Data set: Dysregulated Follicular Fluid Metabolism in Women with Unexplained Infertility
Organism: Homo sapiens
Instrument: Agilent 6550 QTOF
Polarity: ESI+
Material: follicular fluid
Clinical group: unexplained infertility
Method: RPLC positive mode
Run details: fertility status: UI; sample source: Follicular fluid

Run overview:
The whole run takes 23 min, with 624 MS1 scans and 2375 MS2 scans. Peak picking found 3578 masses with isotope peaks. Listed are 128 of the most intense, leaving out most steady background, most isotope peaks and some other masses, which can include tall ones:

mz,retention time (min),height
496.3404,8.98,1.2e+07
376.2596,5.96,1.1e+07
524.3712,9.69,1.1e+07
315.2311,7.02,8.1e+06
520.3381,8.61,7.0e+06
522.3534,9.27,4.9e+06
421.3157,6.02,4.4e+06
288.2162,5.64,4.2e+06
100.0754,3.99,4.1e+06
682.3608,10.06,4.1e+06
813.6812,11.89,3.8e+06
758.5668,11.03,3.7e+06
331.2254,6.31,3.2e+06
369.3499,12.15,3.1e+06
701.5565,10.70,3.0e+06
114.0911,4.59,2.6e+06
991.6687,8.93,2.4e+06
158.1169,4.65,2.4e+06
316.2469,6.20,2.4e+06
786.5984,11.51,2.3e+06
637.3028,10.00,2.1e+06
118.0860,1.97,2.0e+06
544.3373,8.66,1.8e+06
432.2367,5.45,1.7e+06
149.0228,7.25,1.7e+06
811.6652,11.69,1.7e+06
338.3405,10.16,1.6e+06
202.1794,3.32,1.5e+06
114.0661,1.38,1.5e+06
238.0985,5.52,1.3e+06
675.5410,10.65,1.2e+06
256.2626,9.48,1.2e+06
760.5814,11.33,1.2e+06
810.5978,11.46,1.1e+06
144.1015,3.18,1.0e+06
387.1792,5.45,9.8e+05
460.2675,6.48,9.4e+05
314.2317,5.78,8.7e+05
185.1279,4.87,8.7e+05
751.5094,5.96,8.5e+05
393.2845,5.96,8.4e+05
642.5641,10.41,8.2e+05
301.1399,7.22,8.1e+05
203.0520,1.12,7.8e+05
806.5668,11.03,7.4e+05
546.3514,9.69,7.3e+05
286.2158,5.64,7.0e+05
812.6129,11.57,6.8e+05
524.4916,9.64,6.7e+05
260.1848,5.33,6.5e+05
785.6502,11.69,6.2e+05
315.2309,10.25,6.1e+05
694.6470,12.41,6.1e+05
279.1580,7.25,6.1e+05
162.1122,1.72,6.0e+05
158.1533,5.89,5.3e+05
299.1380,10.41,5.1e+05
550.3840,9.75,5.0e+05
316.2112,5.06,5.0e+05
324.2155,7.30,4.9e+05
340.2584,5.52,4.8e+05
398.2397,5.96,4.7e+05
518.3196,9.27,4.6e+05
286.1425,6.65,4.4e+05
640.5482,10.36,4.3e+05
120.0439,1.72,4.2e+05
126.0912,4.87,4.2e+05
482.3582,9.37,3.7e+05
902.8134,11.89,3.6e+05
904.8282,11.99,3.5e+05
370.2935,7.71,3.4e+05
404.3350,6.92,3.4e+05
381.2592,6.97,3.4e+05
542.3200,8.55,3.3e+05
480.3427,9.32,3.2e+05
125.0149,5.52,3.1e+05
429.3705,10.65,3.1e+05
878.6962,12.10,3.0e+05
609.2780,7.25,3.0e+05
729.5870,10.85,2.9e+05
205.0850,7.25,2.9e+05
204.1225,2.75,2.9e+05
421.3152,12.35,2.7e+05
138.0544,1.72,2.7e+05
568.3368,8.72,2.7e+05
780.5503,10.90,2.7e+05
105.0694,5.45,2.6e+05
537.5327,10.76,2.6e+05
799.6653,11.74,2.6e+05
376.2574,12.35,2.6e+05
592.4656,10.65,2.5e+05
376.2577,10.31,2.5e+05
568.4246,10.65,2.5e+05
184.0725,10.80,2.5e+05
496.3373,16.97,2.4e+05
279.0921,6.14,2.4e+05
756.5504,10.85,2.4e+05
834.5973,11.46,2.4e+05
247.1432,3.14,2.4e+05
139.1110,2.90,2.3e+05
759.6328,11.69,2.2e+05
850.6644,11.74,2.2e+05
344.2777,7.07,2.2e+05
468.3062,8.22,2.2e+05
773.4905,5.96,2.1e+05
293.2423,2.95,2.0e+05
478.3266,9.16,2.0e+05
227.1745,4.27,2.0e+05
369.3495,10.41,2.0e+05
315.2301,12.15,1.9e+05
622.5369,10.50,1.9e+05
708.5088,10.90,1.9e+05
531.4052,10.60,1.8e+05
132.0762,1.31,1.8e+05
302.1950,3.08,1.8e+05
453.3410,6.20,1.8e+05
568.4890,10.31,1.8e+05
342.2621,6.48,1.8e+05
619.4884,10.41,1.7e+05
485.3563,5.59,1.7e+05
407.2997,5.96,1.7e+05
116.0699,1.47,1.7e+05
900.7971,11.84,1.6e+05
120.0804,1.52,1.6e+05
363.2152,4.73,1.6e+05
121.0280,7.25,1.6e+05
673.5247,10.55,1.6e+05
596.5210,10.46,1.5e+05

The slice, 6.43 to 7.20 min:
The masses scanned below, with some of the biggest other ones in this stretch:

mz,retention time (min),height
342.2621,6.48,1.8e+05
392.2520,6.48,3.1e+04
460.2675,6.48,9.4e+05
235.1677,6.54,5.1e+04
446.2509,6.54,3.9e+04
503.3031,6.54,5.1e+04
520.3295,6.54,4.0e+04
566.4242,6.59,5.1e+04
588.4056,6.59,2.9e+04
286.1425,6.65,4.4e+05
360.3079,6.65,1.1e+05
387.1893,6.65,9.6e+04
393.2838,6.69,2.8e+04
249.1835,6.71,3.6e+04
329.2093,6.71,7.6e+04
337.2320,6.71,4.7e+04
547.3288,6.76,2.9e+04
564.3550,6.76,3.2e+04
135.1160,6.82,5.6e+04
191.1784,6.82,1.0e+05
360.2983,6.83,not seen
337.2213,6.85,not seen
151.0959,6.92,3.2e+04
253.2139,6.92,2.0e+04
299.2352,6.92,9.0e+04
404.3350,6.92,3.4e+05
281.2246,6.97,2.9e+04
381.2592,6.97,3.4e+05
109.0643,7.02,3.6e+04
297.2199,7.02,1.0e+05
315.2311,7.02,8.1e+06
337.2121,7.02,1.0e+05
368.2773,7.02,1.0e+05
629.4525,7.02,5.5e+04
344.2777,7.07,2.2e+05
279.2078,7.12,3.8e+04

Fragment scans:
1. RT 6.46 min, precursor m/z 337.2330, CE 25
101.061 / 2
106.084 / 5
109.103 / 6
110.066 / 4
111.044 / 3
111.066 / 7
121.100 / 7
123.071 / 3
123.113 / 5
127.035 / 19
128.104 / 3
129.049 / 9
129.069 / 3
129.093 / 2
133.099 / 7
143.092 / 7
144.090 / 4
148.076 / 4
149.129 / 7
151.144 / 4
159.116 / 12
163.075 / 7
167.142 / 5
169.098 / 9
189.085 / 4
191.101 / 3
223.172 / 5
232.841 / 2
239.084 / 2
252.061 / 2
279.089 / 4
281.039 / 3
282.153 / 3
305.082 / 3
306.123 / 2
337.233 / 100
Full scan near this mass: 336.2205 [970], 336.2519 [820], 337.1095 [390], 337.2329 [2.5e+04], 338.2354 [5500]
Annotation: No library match. No formula scored well. By mass alone: 129.069 C10H9+, 111.044 C6H7O2+.

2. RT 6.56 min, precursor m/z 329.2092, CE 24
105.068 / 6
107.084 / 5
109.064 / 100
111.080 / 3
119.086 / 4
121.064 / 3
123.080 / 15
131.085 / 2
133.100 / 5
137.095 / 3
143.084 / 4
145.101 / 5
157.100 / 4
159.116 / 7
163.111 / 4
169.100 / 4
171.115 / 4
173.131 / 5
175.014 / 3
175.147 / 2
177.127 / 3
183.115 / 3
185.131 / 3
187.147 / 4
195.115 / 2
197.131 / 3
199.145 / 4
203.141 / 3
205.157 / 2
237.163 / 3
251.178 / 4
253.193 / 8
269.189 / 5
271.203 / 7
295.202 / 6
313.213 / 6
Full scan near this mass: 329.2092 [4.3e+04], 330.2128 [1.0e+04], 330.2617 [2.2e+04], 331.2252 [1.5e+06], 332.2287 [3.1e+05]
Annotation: Ion C21H29O3+, likely [M+H]+ of C21H28O3; structure open.
Fragment ions:
- 271.203 C19H27O+
- 269.189 C19H25O+
- 253.193 C19H25+
- 251.178 C19H23+
- 173.131 C13H17+
- 171.115 C13H15+
- 163.111 C11H15O+
- 159.116 C12H15+
- 145.101 C11H13+
- 143.084 C11H11+
- 133.100 C10H13+
- 123.080 C8H11O+
- 109.064 C7H9O+
- 107.084 C8H11+
- 105.068 C8H9+
Ranked candidates:
- CC(=O)C12OC1CC1C3CCC4=CC(=O)CCC4(C)C3CCC12C as [M+H]+, p=22%
- CC12CCC(=O)C=C1CCC1C2CCC2(C)C1CCC21OCC1=O as [M+H]+, p=12%
- CC(=O)C1(OO)CCC2C3CCC4=CC(=O)CCC4(C)C3CCC21C as [M+H-H2O]+, p=6%
- 21-Hydroxypregna-4,16-diene-3,20-dione, CC12CCC(=O)C=C1CCC1C2CCC2(C)C(C(=O)CO)=CCC12 as [M+H]+, p=5%
- something else, p=55%

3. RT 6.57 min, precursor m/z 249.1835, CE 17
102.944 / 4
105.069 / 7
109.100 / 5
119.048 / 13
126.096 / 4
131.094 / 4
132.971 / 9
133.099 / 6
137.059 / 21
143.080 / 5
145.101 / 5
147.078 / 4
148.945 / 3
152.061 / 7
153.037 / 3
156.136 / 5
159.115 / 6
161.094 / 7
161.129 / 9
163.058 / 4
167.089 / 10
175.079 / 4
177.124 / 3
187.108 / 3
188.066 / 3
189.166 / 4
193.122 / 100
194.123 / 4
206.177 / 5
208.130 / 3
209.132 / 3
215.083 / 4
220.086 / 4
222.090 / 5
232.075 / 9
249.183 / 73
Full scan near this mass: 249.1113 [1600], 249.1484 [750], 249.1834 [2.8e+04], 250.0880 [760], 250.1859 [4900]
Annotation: Ion formula C16H25O2+; adduct and structure open.
Fragment ions:
- 249.183 precursor
- 193.122 C12H17O2+
- 161.094 C11H13O+
- 145.101 C11H13+
- 137.059 C8H9O2+
- 133.099 C10H13+
- 119.048 C8H7O+
- 109.100 C8H13+
- 105.069 C8H9+

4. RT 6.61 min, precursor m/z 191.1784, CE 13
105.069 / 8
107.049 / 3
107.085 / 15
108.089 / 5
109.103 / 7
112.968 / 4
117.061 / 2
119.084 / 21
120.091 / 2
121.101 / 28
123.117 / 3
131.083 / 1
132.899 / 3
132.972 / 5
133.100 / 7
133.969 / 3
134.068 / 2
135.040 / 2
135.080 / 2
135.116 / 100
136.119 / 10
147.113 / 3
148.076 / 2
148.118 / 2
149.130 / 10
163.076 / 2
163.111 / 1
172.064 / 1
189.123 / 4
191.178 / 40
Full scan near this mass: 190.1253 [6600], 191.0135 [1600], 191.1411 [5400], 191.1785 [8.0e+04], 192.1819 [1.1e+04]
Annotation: Ion formula C14H23+; adduct and structure open.
Fragment ions:
- 191.178 precursor
- 135.116 C10H15+
- 133.100 C10H13+
- 121.101 C9H13+
- 119.084 C9H11+
- 107.085 C8H11+
- 105.069 C8H9+

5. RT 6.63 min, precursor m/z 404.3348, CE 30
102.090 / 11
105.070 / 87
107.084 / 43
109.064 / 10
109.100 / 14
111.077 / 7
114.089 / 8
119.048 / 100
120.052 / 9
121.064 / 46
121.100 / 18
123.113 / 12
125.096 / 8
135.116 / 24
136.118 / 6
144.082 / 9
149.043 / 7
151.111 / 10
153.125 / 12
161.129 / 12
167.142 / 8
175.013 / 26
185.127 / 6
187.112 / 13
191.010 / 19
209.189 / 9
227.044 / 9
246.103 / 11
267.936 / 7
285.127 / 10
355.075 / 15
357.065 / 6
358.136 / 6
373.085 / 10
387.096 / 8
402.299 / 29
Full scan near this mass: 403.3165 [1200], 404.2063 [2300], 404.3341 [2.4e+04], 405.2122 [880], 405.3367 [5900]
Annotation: Tentative composition C22H46NO5+.
Fragment ions:
- 209.189 C14H25O+
- 167.142 C11H19O+
- 151.111 C10H15O+
- 149.043 C5H9O5+
- 135.116 C10H15+
- 125.096 C8H13O+
- 121.100 C9H13+
- 121.064 C8H9O+
- 119.048 C8H7O+
- 109.100 C8H13+
- 109.064 C7H9O+
- 105.070 C8H9+
- 102.090 C5H12NO+

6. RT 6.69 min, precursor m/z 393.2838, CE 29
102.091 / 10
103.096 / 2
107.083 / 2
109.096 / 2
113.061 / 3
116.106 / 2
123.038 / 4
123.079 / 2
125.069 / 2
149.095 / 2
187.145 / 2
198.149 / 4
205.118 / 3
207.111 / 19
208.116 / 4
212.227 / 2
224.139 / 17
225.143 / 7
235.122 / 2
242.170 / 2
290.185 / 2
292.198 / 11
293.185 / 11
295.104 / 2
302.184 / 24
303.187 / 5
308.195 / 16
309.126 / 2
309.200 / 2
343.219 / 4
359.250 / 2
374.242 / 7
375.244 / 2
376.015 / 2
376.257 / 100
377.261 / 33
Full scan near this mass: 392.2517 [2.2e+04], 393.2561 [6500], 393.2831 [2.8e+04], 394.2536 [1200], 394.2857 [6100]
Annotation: Tentative composition C21H37N4O3+.
Fragment ions:
- 376.257 C21H34N3O3+
- 308.195 C16H26N3O3+
- 293.185 C16H25N2O3+
- 224.139 C11H18N3O2+
- 207.111 C11H15N2O2+
- 102.091 C5H12NO+
Ranked candidates for C21H33N3O3 [M+NH4]+:
- CC(C)(C)C(=O)Nc1cc(NC(=O)C(C)(C)C)cc(NC(=O)C(C)(C)C)c1, p=23%
- N-[3,5-bis(3-methylbutanoylamino)phenyl]-3-methylbutanamide, CC(C)CC(=O)Nc1cc(NC(=O)CC(C)C)cc(NC(=O)CC(C)C)c1, p=3%
- something else, p=74%

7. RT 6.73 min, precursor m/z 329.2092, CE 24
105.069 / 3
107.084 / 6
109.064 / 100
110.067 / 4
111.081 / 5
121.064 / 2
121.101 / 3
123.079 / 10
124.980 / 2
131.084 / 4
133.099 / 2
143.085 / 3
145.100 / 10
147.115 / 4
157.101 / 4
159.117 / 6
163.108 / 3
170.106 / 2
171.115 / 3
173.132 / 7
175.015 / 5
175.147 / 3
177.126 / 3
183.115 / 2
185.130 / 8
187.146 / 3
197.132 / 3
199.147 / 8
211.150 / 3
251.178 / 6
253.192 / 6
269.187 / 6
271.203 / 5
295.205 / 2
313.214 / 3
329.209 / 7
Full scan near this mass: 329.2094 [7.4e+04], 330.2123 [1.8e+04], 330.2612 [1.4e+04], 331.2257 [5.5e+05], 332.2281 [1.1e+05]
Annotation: Ion C21H29O3+, likely [M+H]+ of C21H28O3; structure open.
Fragment ions:
- 329.209 precursor
- 271.203 C19H27O+
- 269.187 C19H25O+
- 251.178 C19H23+
- 199.147 C15H19+
- 185.130 C14H17+
- 173.132 C13H17+
- 159.117 C12H15+
- 145.100 C11H13+
- 123.079 C8H11O+
- 111.081 C7H11O+
- 109.064 C7H9O+
- 107.084 C8H11+
Ranked candidates:
- CC(=O)C12OC1CC1C3CCC4=CC(=O)CCC4(C)C3CCC12C as [M+H]+, p=22%
- CC12CCC(=O)C=C1CCC1C2CCC2(C)C1CCC21OCC1=O as [M+H]+, p=12%
- CC(=O)C1(OO)CCC2C3CCC4=CC(=O)CCC4(C)C3CCC21C as [M+H-H2O]+, p=6%
- 21-Hydroxypregna-4,16-diene-3,20-dione, CC12CCC(=O)C=C1CCC1C2CCC2(C)C(C(=O)CO)=CCC12 as [M+H]+, p=5%
- something else, p=55%

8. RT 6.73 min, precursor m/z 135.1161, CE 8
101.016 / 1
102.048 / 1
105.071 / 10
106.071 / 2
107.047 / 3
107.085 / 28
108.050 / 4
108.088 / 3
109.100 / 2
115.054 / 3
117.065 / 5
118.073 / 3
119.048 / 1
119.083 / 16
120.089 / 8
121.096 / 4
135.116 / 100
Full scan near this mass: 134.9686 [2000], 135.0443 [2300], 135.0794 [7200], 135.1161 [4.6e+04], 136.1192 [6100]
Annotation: Elutes with scan 4, whose fragments include this mass, so it may be a piece formed before the scan. Going by this scan only: Ion formula C10H15+; adduct and structure open. Possibly formed in the source.

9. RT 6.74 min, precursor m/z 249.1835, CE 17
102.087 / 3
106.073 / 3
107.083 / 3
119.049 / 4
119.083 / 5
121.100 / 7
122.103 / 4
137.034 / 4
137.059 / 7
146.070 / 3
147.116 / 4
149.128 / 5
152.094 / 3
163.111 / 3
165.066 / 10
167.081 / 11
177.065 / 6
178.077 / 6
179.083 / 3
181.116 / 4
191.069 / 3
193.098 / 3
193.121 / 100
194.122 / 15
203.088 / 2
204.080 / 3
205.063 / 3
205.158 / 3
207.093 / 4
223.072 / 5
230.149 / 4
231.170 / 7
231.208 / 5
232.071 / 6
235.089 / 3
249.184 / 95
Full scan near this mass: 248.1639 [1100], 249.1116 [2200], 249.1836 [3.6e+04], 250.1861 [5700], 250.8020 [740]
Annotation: Ion formula C16H25O2+; adduct and structure open.
Fragment ions:
- 249.184 precursor
- 193.121 C12H17O2+
- 137.059 C8H9O2+
- 121.100 C9H13+

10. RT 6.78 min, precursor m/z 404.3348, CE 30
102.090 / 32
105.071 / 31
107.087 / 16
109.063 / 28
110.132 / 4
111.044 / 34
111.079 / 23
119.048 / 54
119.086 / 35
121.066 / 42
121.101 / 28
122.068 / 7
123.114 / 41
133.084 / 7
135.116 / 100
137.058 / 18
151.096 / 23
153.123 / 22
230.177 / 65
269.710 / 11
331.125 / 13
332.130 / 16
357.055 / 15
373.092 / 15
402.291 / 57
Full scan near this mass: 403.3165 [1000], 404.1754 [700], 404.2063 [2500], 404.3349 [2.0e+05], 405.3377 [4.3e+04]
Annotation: Tentative composition C22H46NO5+. A better scan would help confirm this.

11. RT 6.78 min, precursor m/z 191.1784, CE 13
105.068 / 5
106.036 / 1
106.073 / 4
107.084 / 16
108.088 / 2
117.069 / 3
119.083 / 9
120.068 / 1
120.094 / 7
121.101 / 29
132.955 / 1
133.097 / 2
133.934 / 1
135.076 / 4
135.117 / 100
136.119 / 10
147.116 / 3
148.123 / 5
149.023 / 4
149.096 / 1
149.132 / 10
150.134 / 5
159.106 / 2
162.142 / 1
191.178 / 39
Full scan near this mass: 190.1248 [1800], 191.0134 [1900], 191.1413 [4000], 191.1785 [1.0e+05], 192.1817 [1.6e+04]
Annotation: Ion formula C14H23+; adduct and structure open. A better scan would help confirm this.
Fragment ions:
- 191.178 precursor
- 149.132 C11H17+
- 135.117 C10H15+
- 121.101 C9H13+
- 107.084 C8H11+
Ranked candidates for C14H24O [M+H-H2O]+:
- CC(C)=CC1(O)C2(C)CCC(C2)C1(C)C, p=8%
- 2-methyl-4-(2,6,6-trimethylcyclohexen-1-yl)but-3-en-2-ol, CC1=C(C=CC(C)(C)O)C(C)(C)CCC1, p=4%
- 1,2,3,3,5,6-hexamethylbicyclo[2.2.2]oct-5-en-2-ol, CC1=C(C)C2(C)CCC1C(C)(C)C2(C)O, p=3%
- something else, p=85%

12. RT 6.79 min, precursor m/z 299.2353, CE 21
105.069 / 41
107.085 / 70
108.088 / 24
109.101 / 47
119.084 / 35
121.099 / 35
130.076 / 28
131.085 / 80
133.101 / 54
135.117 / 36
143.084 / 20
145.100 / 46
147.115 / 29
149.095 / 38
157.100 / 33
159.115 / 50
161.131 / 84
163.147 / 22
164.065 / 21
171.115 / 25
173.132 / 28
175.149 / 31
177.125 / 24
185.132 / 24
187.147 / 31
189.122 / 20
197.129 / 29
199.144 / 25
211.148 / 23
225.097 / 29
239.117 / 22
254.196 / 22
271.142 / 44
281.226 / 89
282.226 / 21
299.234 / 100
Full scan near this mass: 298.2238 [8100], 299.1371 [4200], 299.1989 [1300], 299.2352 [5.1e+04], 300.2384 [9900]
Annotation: Ion formula C21H31O+; adduct and structure open.
Fragment ions:
- 299.234 precursor
- 281.226 C21H29+
- 211.148 C16H19+
- 187.147 C14H19+
- 185.132 C14H17+
- 177.125 C12H17O+
- 173.132 C13H17+
- 171.115 C13H15+
- 163.147 C12H19+
- 161.131 C12H17+
- 159.115 C12H15+
- 157.100 C12H13+
- 149.095 C10H13O+
- 147.115 C11H15+
- 145.100 C11H13+
- 143.084 C11H11+
- 135.117 C10H15+
- 133.101 C10H13+
- 131.085 C10H11+
- 119.084 C9H11+
- 109.101 C8H13+
- 107.085 C8H11+
- 105.069 C8H9+

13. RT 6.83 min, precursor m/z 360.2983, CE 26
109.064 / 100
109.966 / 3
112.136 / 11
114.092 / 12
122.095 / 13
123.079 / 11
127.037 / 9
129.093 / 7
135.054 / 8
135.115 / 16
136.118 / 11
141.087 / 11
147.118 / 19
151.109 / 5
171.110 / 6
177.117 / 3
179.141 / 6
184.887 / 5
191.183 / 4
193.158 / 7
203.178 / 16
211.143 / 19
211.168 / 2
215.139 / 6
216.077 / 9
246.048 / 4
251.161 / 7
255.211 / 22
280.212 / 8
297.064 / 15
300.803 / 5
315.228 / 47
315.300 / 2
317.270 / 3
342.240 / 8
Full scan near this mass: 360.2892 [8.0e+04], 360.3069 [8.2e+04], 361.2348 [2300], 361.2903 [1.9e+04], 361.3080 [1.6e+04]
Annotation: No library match. Ranked ion formulas (unconfirmed): C22H38N3O+, score 0.26. By mass alone: 135.115 C10H15+, 122.095 C8H12N+.

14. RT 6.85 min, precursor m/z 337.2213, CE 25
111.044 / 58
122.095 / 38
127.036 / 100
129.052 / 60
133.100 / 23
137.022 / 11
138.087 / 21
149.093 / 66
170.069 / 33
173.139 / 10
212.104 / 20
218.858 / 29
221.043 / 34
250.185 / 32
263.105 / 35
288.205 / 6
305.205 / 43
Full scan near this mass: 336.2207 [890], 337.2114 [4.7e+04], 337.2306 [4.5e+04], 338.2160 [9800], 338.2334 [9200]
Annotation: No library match. No formula scored well. By mass alone: 133.100 C10H13+, 122.095 C8H12N+, 111.044 C6H7O2+.

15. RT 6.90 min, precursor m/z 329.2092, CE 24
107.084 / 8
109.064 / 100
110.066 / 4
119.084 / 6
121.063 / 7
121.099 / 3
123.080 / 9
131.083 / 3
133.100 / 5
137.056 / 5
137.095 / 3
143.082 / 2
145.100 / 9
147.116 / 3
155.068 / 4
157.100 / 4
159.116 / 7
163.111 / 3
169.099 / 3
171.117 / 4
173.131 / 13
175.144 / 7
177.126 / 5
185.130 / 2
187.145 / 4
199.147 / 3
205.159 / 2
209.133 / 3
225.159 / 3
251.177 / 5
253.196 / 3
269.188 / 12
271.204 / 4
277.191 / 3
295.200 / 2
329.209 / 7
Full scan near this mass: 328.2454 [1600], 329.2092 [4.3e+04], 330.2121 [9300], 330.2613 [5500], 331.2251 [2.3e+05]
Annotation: Ion formula C21H29O3+; adduct and structure open. Likely class: Steroids and steroid derivatives.
Fragment ions:
- 329.209 precursor
- 271.204 C19H27O+
- 269.188 C19H25O+
- 251.177 C19H23+
- 177.126 C12H17O+
- 173.131 C13H17+
- 159.116 C12H15+
- 145.100 C11H13+
- 133.100 C10H13+
- 123.080 C8H11O+
- 121.063 C8H9O+
- 109.064 C7H9O+
- 107.084 C8H11+

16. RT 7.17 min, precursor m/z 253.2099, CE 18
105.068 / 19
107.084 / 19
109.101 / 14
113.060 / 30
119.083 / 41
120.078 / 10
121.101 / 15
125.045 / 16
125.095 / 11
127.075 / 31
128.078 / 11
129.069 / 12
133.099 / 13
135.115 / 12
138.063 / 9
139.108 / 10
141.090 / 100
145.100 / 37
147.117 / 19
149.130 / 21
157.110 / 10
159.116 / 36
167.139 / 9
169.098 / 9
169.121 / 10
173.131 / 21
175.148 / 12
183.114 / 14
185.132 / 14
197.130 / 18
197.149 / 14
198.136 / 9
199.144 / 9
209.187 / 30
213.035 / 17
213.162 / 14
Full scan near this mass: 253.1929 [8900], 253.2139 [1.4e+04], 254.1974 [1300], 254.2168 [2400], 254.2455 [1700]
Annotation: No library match. No formula scored well.

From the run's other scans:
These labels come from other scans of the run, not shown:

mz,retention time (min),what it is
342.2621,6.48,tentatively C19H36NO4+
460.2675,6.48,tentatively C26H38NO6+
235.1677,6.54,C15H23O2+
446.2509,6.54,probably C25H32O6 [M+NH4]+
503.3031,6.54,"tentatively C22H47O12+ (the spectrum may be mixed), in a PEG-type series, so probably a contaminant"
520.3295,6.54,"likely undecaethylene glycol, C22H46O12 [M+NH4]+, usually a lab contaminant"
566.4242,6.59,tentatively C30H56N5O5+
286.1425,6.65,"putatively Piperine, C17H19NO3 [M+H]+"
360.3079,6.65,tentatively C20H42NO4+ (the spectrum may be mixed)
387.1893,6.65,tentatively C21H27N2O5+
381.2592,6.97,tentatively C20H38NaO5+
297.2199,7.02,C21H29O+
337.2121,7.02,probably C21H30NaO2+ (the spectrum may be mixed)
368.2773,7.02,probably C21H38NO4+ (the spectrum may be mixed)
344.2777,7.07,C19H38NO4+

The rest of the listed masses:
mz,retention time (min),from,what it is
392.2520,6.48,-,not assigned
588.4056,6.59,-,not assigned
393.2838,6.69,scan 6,tentatively C21H37N4O3+
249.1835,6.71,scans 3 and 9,C16H25O2+
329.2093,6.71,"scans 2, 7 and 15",probably C21H28O3 [M+H]+
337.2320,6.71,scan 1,not assigned
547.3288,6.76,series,"likely a PEG-type polymer or detergent, in a series 44.026 Da apart in neutral mass"
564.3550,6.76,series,"likely a PEG-type polymer or detergent, in a series 44.026 Da apart in neutral mass"
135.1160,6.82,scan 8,probably C10H15+
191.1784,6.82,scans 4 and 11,C14H23+
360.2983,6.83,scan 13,not assigned
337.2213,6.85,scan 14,not assigned
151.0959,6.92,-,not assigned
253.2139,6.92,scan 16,not assigned
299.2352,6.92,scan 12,C21H31O+
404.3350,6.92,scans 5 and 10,tentatively C22H46NO5+
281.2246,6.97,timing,probably an in-source fragment of the molecule that gives 299.2352 (C21H31O+)
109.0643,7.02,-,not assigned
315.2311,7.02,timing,probably [M+H]+ of the molecule that gives 337.2121 (C21H30O2)
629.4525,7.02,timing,probably [2M+H]+ of the molecule that gives 337.2121 (C21H30O2)
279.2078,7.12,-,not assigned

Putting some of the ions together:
- At 7.02 min, 3 masses probably come from one molecule, C21H30O2: 337.2121 [M+Na]+, 315.2311 [M+H]+ and 629.4525 [2M+H]+.